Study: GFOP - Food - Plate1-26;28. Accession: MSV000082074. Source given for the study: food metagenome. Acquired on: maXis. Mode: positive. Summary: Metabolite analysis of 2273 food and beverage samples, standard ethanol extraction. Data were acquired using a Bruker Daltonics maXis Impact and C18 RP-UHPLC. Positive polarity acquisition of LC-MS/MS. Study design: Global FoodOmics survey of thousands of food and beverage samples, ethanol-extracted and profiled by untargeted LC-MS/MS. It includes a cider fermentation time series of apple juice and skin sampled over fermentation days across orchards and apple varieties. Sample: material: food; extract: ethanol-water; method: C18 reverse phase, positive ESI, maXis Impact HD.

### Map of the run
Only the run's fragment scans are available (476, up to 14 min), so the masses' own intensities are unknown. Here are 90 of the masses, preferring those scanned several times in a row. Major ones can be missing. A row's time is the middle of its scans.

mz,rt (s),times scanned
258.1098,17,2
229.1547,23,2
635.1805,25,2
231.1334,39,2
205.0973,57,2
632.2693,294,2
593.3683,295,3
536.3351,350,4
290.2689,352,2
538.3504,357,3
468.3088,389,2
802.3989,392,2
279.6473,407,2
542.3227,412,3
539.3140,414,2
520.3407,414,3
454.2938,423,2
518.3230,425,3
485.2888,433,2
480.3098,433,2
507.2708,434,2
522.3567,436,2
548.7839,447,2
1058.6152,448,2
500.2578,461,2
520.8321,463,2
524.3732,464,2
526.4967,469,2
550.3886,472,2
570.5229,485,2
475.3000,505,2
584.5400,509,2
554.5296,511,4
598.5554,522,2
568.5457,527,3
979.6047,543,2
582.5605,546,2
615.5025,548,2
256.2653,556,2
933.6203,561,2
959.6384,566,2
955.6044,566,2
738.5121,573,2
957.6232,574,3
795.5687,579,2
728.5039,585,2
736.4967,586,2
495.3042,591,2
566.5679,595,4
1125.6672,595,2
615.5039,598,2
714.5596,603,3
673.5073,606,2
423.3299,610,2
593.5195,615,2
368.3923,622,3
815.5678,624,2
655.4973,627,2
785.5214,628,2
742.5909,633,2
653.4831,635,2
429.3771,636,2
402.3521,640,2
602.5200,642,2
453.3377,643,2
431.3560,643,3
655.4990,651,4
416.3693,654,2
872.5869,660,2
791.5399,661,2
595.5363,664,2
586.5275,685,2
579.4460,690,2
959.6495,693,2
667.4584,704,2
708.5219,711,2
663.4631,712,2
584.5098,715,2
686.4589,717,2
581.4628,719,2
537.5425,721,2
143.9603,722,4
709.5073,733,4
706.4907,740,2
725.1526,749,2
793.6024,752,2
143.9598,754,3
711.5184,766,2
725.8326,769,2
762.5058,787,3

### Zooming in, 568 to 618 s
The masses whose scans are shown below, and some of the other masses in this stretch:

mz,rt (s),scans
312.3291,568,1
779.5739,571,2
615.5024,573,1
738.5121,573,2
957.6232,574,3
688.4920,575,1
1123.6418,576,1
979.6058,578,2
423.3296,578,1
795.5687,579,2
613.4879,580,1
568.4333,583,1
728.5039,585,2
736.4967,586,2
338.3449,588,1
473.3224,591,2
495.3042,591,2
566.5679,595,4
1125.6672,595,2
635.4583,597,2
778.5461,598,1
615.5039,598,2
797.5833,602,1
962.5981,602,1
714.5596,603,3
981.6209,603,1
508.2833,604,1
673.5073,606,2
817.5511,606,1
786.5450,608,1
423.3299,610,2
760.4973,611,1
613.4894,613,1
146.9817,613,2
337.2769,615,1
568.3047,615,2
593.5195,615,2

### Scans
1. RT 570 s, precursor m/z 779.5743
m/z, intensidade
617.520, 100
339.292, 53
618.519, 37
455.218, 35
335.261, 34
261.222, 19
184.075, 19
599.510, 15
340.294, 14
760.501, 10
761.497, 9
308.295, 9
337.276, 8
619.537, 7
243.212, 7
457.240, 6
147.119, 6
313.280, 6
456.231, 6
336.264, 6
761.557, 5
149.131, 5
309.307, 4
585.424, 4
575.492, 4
Precursor loses C6H10O5 to 617.520, C6H12O6 to 599.510. Formula: undetermined. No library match.

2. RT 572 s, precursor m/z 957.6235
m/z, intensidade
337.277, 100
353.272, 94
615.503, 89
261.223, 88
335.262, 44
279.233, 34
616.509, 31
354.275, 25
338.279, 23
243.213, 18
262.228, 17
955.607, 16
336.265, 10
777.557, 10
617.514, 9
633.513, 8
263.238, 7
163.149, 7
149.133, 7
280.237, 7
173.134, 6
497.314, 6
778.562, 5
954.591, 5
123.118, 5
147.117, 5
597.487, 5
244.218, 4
By mass alone: 173.134 C13H17+, 163.149 C12H19+. Formula: undetermined. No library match.

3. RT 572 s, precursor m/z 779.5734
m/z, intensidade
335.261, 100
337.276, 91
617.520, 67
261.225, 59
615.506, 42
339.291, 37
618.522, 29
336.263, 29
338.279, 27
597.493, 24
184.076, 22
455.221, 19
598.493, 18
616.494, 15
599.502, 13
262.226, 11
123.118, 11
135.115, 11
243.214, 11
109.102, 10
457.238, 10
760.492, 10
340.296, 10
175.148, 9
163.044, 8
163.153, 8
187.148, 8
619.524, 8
Precursor loses C6H10O5 to 617.520. By mass alone: 123.118 C9H15+, 109.102 C8H13+. Formula: undetermined. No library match.

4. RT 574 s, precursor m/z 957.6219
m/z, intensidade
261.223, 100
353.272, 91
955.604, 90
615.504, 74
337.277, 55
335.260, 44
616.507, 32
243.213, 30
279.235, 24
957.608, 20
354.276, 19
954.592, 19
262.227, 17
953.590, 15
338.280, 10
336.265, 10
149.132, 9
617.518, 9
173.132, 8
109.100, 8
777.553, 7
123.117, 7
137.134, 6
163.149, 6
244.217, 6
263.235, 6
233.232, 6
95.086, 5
By mass alone: 163.149 C12H19+, 137.134 C10H17+, 95.086 C7H11+. Formula: undetermined. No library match.

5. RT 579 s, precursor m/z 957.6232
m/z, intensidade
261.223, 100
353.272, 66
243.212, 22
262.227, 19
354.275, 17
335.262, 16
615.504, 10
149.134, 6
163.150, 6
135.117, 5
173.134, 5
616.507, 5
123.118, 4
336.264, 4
By mass alone: 163.150 C12H19+, 149.134 C11H17+, 135.117 C10H15+. Formula: undetermined. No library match.

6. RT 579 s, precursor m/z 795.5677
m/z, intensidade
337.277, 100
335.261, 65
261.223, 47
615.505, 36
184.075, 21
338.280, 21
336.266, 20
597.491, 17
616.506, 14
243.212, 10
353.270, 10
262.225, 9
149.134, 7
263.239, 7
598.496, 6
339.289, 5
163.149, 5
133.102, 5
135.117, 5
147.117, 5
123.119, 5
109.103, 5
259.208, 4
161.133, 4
Precursor loses C6H12O6 to 615.505. By mass alone: 163.149 C12H19+, 149.134 C11H17+. Formula: undetermined. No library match.

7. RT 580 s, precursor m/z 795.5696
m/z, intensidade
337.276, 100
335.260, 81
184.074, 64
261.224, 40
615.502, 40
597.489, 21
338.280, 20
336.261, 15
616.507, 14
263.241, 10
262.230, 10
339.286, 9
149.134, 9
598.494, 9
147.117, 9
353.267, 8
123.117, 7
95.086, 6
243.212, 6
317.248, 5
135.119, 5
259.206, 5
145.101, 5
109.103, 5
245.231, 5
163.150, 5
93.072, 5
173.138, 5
Precursor loses C6H12O6 to 615.502. By mass alone: 149.134 C11H17+, 147.117 C11H15+, 145.101 C11H13+, 123.117 C9H15+, 95.086 C7H11+. Formula: undetermined. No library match.

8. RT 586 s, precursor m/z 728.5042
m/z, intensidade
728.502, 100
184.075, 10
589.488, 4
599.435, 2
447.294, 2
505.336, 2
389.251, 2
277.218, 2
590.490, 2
Formula candidates: C50H66NO3+, score 0.11. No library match.

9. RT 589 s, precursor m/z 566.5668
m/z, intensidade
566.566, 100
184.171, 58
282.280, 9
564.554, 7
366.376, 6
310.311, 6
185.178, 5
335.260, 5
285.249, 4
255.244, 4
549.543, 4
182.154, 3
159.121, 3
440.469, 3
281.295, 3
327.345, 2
Formula candidates: C35H72N3O2+, score 0.16. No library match.

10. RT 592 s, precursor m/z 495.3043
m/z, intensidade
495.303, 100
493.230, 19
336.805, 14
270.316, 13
The ion is C29H45NaO3P+. Another ion of the same compound would help confirm this.

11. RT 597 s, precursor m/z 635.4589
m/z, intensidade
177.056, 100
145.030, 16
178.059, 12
[M+H]+ of C37H62O8; a weak lead is COc1cc(C=CC(=O)OCCCCCCCCCCCCCCCCCCCCCCCC(=O)OCC(O)CO)ccc1O or something close to it. Estimated probability 0.52. Class: Cinnamic acids and derivatives.
Structure candidates for C37H62O8 [M+H]+, most likely first: COc1cc(C=CC(=O)OCCCCCCCCCCCCCCCCCCCCCCCC(=O)OCC(O)CO)ccc1O 24%; COc1cc(C=CC(=O)OCC(O)COC(=O)CCCCCCCCCCCCCCCCCCCCCCCO)ccc1O (in silico) 3%; something else 73%
Fragment ions: 145.030: C9H5O2+; 177.056: C10H9O3+

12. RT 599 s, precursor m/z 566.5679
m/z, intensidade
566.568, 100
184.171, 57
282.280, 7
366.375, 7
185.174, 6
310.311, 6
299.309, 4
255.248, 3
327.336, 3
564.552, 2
Ion C35H72N3O2+, likely [M+H]+ of C35H71N3O2; structure open. This scan alone may not settle the call. Estimated probability 0.72.
Structure candidates for C35H71N3O2 [M+H]+, most likely first: CCCCCCCCCCCCCCCCCCCC(=O)NCCCCNCCCNC(=O)CCCCCCC (in silico) 10%; something else 90%
Fragment ions: 184.171: C11H22NO+; 282.280: C18H36NO+; 299.309: C18H39N2O+; 310.311: C20H40NO+; 327.336: C20H43N2O+; 366.375: C24H48NO+; 566.568: precursor

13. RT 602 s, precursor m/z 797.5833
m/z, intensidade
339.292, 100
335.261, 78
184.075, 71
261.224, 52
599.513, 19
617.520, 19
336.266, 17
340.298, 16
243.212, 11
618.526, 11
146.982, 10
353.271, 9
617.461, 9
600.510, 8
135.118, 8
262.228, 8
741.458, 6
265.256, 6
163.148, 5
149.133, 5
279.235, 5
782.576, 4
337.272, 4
Ion formula probably C44H82N2O8P+. Another ion of the same compound would help confirm this. Estimated probability 0.59.
Fragment ions: 135.118: C10H15+; 149.133: C11H17+; 163.148: C12H19+; 243.212: C18H27+; 261.224: C18H29O+

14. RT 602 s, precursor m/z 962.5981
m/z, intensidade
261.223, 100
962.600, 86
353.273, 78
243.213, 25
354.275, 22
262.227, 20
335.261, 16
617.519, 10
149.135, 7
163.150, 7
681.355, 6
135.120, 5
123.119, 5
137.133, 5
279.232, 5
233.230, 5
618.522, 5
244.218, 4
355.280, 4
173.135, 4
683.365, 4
By mass alone: 163.150 C12H19+, 137.133 C10H17+. Formula: undetermined. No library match.

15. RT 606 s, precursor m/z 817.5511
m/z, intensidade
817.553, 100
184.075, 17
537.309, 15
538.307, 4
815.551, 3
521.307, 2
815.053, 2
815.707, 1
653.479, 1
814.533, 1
Ion formula probably C44H79N2NaO8P+. Another ion of the same compound would help confirm this. Estimated probability 0.57.

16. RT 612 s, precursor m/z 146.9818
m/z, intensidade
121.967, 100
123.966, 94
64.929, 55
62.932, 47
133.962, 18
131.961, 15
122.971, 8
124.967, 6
Likely inorganic or metal-containing ion. Estimated probability 0.80.

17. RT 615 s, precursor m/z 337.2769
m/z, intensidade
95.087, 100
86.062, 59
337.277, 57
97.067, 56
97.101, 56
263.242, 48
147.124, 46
Ion formula probably C21H37O3+. May be an in-source fragment.

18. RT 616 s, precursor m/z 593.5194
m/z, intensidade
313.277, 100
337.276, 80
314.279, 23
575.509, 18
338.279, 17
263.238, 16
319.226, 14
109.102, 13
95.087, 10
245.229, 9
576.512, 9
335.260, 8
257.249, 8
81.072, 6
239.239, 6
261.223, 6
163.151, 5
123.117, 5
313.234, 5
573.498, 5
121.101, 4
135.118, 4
Ion formula probably C37H69O5+.
Fragment ions: 81.072: C6H9+; 95.087: C7H11+; 109.102: C8H13+; 121.101: C9H13+; 123.117: C9H15+; 135.118: C10H15+; 239.239: C16H31O+; 245.229: C18H29+; 257.249: C16H33O2+; 261.223: C18H29O+; 263.238: C18H31O+; 313.277: C19H37O3+; 319.226: C20H31O3+; 335.260: C21H35O3+; 337.276: C21H37O3+; 575.509: C37H67O4+ loss of H2O

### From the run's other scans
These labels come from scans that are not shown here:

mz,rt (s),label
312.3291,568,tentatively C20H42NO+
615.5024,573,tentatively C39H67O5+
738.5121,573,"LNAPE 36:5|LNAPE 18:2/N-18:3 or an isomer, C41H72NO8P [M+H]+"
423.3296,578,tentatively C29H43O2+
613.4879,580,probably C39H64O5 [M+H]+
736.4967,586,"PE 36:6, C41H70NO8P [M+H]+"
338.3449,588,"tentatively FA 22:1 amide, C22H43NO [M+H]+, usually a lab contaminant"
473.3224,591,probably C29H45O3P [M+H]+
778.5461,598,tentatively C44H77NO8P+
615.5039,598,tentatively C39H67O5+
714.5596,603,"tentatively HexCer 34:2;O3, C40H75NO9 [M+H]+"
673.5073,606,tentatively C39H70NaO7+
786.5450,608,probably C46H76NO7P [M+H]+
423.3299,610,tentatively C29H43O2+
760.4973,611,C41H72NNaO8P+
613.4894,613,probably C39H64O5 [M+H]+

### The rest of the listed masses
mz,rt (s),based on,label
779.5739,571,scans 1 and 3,not assigned
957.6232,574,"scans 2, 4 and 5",not assigned
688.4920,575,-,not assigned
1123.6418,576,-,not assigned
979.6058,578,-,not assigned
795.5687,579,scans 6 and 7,not assigned
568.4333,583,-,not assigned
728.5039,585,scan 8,not assigned
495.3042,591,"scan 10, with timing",probably [M+Na]+ of the molecule that gives 473.3224 (C29H45O3P)
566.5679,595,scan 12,probably C35H71N3O2 [M+H]+
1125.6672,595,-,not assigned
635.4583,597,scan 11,"tentatively COc1cc(C=CC(=O)OCCCCCCCCCCCCCCCCCCCCCCCC(=O)OCC(O)CO)ccc1O or an isomer, C37H62O8 [M+H]+"
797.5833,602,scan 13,tentatively C44H82N2O8P+
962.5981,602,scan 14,not assigned
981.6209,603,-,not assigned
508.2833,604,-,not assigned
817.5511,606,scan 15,tentatively C44H79N2NaO8P+
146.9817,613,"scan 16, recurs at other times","probably an inorganic or metal-containing ion (perhaps background, or a peak's tail)"
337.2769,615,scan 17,tentatively C21H37O3+
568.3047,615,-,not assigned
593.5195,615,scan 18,tentatively C37H69O5+

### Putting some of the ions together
- At 591 s, 2 masses probably come from one molecule, C29H45O3P: 473.3224 [M+H]+ and 495.3042 [M+Na]+.